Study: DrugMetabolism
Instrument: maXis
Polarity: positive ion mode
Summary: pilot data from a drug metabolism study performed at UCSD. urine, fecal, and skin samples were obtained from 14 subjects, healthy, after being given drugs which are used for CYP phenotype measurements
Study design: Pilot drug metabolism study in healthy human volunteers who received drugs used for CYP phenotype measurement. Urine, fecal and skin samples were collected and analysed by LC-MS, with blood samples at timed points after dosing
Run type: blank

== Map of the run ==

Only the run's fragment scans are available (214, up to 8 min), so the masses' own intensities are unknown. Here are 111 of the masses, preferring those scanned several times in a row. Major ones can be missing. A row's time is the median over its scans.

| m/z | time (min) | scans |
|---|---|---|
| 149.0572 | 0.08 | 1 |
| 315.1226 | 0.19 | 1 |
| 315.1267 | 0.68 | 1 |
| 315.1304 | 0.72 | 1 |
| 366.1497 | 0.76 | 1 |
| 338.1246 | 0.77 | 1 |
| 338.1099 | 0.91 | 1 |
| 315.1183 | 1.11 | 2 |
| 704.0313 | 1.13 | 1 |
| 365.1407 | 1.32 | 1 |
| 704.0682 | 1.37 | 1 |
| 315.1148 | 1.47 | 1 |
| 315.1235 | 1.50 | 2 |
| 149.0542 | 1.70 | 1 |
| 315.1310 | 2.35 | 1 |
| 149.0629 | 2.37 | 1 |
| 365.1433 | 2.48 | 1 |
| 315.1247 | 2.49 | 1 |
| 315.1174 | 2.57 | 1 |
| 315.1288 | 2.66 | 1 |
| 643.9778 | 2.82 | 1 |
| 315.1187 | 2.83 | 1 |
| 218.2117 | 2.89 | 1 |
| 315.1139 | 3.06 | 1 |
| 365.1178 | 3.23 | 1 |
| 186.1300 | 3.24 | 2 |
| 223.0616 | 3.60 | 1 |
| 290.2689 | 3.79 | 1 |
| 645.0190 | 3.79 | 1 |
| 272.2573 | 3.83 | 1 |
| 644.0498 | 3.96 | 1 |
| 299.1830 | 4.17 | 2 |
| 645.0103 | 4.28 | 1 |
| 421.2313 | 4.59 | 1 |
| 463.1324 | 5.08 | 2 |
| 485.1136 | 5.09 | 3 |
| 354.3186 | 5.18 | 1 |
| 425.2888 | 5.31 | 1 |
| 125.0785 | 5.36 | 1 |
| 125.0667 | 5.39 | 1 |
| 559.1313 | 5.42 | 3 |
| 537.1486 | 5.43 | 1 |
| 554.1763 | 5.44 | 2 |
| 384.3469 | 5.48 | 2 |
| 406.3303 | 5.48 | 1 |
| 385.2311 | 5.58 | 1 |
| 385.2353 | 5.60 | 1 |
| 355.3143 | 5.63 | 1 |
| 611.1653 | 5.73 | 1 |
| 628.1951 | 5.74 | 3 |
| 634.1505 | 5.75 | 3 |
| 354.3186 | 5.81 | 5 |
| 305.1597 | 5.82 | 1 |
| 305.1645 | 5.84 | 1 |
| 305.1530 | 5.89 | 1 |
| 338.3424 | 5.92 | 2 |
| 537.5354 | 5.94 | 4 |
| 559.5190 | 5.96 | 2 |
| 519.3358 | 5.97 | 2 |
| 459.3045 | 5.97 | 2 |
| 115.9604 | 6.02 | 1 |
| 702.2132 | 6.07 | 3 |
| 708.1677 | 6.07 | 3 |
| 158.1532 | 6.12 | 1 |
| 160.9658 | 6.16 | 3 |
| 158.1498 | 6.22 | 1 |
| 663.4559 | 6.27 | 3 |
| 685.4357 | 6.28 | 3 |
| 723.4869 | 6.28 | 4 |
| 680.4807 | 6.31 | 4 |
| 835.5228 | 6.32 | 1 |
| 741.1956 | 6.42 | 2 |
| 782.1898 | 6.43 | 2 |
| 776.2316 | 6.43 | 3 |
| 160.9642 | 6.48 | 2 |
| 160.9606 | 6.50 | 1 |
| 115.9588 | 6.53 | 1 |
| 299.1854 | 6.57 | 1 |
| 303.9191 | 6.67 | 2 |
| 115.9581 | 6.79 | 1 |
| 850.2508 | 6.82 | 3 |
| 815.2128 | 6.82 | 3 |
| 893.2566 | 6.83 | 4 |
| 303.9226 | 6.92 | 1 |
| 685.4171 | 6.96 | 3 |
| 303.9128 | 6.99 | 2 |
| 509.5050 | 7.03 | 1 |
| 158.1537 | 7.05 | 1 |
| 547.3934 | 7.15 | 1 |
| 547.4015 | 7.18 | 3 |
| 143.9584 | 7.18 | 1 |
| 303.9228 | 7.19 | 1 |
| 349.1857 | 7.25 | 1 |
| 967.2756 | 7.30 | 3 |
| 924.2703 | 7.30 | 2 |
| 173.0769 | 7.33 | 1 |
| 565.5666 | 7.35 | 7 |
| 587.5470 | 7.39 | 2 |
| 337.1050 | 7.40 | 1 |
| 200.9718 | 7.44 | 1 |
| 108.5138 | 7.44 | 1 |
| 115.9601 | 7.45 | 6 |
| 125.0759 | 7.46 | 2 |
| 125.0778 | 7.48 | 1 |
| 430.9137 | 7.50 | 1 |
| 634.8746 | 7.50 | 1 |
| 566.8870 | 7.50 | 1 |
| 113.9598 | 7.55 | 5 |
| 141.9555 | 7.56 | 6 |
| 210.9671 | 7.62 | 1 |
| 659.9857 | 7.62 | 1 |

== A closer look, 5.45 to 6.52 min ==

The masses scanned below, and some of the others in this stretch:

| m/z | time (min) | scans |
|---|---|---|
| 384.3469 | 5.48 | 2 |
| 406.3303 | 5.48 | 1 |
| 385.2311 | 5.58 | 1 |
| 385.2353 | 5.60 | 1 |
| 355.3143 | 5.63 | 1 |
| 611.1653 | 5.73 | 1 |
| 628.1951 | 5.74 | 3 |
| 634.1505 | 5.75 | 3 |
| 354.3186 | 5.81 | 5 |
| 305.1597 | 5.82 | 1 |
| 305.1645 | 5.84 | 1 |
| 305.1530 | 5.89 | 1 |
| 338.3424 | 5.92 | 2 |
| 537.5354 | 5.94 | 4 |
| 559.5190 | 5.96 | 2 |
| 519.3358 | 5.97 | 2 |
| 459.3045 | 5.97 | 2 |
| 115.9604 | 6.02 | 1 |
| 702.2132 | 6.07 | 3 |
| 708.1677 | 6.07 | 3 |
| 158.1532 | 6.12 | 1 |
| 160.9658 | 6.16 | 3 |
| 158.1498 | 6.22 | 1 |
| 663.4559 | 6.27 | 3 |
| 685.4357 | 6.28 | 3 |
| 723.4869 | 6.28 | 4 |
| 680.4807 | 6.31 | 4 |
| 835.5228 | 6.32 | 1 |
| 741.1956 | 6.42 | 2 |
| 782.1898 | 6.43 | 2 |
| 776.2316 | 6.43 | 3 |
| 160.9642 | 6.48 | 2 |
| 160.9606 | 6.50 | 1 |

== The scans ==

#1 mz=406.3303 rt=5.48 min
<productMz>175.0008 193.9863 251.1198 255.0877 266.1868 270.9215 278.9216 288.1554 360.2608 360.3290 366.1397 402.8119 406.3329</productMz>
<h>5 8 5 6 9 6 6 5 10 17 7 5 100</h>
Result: Tentative composition C25H44NO3+. This scan alone may not settle the call.

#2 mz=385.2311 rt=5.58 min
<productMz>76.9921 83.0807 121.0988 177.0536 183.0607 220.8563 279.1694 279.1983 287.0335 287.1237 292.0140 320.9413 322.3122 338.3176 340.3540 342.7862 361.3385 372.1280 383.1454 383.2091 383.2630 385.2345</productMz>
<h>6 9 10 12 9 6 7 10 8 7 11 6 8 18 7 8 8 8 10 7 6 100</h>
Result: The ion is C22H34NaO4+. This ion alone may not settle the call.

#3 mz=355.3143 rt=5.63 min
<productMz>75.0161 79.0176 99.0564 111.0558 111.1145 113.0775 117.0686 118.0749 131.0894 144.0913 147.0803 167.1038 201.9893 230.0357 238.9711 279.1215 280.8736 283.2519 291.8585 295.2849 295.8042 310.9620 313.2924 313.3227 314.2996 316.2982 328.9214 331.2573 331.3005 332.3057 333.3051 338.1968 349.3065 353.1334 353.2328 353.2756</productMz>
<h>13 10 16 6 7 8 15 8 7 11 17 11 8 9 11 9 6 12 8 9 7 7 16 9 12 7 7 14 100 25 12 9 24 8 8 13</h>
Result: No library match. Formula: undetermined.

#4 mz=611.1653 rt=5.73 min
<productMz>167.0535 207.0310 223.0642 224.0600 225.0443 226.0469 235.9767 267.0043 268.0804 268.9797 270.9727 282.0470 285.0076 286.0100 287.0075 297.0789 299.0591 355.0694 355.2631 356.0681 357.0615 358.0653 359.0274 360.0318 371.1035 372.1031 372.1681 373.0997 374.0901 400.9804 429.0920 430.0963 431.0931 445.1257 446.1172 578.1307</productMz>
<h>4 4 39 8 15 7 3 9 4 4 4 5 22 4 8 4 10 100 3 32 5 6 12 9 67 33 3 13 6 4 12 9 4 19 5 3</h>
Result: Reads as siloxane background ion.

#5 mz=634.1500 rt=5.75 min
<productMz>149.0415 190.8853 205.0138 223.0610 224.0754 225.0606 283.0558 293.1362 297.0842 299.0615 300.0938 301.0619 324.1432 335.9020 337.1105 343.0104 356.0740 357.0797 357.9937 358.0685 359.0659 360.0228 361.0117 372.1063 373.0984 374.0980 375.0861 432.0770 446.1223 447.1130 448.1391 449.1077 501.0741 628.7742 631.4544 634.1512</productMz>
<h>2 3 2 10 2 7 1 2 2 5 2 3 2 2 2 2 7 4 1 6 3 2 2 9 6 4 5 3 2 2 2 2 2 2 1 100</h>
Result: Tentative composition C27H30NaO16+. What was isolated is the M+1 isotope of that ion.

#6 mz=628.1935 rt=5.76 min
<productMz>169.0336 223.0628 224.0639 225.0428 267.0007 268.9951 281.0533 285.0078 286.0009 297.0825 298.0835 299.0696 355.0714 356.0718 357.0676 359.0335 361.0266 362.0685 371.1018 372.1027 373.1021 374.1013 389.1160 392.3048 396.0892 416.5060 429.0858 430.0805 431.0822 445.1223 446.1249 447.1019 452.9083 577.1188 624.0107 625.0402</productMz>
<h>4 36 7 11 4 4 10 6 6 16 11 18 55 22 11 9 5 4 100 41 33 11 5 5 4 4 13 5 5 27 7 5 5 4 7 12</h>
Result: Reads as siloxane background ion.

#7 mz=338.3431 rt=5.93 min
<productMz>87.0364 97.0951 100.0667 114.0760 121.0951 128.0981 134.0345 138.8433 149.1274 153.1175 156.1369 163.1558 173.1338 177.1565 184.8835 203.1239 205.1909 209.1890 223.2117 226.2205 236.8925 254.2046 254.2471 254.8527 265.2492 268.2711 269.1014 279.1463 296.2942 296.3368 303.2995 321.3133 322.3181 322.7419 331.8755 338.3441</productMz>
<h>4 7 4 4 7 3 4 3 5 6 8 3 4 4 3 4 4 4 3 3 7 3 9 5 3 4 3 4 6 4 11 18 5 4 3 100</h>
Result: The ion is C22H44NO+. This scan alone may not settle the call.

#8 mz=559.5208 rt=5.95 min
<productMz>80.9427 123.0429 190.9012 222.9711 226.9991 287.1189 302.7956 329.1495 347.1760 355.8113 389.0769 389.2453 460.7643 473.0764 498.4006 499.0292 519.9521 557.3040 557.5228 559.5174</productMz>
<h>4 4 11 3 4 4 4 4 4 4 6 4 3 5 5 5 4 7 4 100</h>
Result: Tentative composition C34H68N2NaO2+. This ion alone may not settle the call.

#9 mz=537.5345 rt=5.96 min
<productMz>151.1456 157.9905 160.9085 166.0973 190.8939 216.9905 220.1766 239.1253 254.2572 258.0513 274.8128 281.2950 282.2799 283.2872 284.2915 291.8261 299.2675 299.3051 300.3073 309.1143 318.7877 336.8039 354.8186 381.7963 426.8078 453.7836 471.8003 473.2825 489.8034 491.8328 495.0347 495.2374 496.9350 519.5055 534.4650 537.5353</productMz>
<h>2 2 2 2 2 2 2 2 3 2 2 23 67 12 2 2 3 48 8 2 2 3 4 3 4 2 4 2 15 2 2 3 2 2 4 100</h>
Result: Tentatively N-[2-(hexadecanoylamino)ethyl]hexadecanamide, CCCCCCCCCCCCCCCC(=O)NCCNC(=O)CCCCCCCCCCCCCCC or a related isomer (C34H68N2O2, [M+H]+). Likely class: Fatty Acyls. This scan alone may not settle the call.
Peaks: m/z 537.5353 C34H69N2O2+ (precursor); m/z 299.3051 C18H39N2O+; m/z 299.2675 C17H35N2O2+; m/z 282.2799 C18H36NO+; m/z 281.2950 C18H37N2+

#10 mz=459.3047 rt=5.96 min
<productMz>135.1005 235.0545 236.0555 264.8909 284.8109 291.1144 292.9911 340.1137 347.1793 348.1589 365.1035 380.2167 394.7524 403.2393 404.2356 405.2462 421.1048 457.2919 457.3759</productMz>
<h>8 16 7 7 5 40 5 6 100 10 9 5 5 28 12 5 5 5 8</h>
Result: The ion is C28H44O3P+. This scan alone may not settle the call.

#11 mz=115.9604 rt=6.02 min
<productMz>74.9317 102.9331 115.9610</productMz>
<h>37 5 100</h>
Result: Reads as inorganic or metal-containing ion. This scan alone may not settle the call.

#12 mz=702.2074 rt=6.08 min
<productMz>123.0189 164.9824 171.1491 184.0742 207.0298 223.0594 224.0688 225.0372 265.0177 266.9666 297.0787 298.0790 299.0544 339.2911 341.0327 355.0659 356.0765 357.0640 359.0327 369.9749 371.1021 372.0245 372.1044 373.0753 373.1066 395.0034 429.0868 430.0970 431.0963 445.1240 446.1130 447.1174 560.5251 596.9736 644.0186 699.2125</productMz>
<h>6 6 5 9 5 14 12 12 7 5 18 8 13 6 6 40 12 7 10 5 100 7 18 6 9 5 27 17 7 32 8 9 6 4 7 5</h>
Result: Reads as siloxane background ion. This scan alone may not settle the call.

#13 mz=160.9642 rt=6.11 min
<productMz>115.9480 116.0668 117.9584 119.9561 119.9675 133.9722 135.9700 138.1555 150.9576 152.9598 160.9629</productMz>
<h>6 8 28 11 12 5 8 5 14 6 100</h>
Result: Reads as inorganic or metal-containing ion. This scan alone may not settle the call.

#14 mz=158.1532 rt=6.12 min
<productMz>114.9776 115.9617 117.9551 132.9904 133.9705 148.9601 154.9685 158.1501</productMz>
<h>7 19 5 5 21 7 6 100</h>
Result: Reads as inorganic or metal-containing ion. This scan alone may not settle the call.

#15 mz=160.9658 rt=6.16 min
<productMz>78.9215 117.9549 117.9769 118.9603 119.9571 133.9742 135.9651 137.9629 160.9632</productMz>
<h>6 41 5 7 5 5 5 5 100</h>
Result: Reads as inorganic or metal-containing ion.

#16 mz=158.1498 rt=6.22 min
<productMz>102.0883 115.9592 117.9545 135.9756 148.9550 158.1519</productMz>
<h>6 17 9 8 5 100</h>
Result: Reads as inorganic or metal-containing ion. This scan alone may not settle the call.

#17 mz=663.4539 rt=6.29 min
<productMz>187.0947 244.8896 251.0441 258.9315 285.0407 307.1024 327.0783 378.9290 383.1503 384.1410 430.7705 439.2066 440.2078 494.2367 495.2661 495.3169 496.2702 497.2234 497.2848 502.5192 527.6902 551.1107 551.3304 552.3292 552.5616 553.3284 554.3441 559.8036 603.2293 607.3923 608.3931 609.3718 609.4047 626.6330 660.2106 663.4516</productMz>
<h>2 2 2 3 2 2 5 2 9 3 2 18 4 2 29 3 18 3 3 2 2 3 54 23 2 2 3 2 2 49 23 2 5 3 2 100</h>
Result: Formula C42H63O4P, ion [M+H]+. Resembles Tris(2,4-di-tert-butylphenyl)phosphate (CC(C)(C)c1ccc(OP(=O)(Oc2ccc(C(C)(C)C)cc2C(C)(C)C)Oc2ccc(C(C)(C)C)cc2C(C)(C)C)c(C(C)(C)C)c1) but not peak for peak; possibly an isomer.
Peaks: m/z 663.4516 C42H64O4P+ (precursor); m/z 607.3923 C38H56O4P+; m/z 551.3304 C34H48O4P+; m/z 495.2661 C30H40O4P+

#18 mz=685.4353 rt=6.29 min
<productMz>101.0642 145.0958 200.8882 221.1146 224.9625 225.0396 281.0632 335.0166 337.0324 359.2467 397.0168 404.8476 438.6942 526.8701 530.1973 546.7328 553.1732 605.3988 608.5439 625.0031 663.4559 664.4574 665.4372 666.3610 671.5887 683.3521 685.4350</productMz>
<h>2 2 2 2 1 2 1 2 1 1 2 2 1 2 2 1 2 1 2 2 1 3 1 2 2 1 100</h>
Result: Comes out with scan 17, and the two masses fit one molecule, C42H63O4P, as [M+H]+ there and [M+Na]+ here. That would make the ion C42H63NaO4P+.

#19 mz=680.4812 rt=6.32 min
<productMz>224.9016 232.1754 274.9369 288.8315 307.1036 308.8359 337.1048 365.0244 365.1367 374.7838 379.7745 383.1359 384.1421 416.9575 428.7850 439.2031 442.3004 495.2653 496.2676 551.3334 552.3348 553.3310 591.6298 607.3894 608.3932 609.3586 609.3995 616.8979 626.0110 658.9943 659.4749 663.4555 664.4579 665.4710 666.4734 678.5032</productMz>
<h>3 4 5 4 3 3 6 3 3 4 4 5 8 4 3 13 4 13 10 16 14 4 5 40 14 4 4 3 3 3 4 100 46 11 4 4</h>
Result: Elutes with scan 17, and together they fit one molecule, C42H63O4P, as [M+H]+ there and [M+NH4]+ here. [M+NH4]+ of C42H63O4P; best candidate, uncertain: Tris(2,4-di-tert-butylphenyl)phosphate, CC(C)(C)c1ccc(OP(=O)(Oc2ccc(C(C)(C)C)cc2C(C)(C)C)Oc2ccc(C(C)(C)C)cc2C(C)(C)C)c(C(C)(C)C)c1.
Peaks: m/z 663.4555 C42H64O4P+; m/z 607.3894 C38H56O4P+; m/z 495.2653 C30H40O4P+; m/z 439.2031 C26H32O4P+; m/z 383.1359 C22H24O4P+
Chance of each structure for C42H63O4P [M+NH4]+: Tris(2,4-di-tert-butylphenyl)phosphate, CC(C)(C)c1ccc(OP(=O)(Oc2ccc(C(C)(C)C)cc2C(C)(C)C)Oc2ccc(C(C)(C)C)cc2C(C)(C)C)c(C(C)(C)C)c1 (61%); something else (39%)

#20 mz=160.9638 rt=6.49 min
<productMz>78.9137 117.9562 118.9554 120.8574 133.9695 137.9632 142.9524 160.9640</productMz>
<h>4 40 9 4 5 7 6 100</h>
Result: Reads as inorganic or metal-containing ion.

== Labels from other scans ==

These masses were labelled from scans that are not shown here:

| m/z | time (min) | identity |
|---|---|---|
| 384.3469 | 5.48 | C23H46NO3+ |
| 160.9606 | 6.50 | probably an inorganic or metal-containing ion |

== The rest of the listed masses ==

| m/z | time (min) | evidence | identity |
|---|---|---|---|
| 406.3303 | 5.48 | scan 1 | tentatively C25H44NO3+ |
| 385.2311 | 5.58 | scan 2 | probably C22H34NaO4+ |
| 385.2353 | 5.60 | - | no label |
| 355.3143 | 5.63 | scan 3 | no label |
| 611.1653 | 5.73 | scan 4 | probably a siloxane background ion |
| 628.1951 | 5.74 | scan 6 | probably a siloxane background ion |
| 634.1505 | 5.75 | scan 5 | perhaps an isotope peak of C27H30NaO16+ |
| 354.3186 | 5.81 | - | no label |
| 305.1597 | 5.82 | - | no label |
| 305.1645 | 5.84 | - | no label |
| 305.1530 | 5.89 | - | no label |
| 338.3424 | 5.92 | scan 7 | probably C22H44NO+ |
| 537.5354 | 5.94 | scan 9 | tentatively N-[2-(hexadecanoylamino)ethyl]hexadecanamide or an isomer, C34H68N2O2 [M+H]+, usually a lab contaminant |
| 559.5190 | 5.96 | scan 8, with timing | probably [M+Na]+ of the molecule that gives 537.5354 (tentatively N-[2-(hexadecanoylamino)ethyl]hexadecanamide or an isomer), usually a lab contaminant |
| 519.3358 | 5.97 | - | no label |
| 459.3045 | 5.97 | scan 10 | probably C28H44O3P+ |
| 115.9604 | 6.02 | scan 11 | probably an inorganic or metal-containing ion |
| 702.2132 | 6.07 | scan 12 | probably a siloxane background ion |
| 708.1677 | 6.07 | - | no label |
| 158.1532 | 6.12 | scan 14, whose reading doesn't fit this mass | no label |
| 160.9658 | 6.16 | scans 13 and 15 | probably an inorganic or metal-containing ion |
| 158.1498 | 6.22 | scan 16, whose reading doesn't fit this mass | no label |
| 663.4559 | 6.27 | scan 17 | tentatively Tris(2,4-di-tert-butylphenyl)phosphate or an isomer, C42H63O4P [M+H]+, usually a lab contaminant |
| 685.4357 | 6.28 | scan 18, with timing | probably [M+Na]+ of the molecule that gives 663.4559 (tentatively Tris(2,4-di-tert-butylphenyl)phosphate or an isomer), usually a lab contaminant |
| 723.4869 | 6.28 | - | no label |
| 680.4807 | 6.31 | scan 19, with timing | probably [M+NH4]+ of the molecule that gives 663.4559 (tentatively Tris(2,4-di-tert-butylphenyl)phosphate or an isomer), usually a lab contaminant |
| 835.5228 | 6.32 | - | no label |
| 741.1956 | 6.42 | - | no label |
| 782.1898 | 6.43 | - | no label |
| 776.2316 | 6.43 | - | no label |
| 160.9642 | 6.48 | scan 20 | probably an inorganic or metal-containing ion |

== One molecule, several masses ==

- At 5.94 min, 2 masses probably come from one molecule, tentatively N-[2-(hexadecanoylamino)ethyl]hexadecanamide or an isomer (C34H68N2O2), usually a lab contaminant: 537.5354 [M+H]+ and 559.5190 [M+Na]+.
- At 6.27 min, 3 masses probably come from one molecule, tentatively Tris(2,4-di-tert-butylphenyl)phosphate or an isomer (C42H63O4P), usually a lab contaminant: 663.4559 [M+H]+, 685.4357 [M+Na]+ and 680.4807 [M+NH4]+.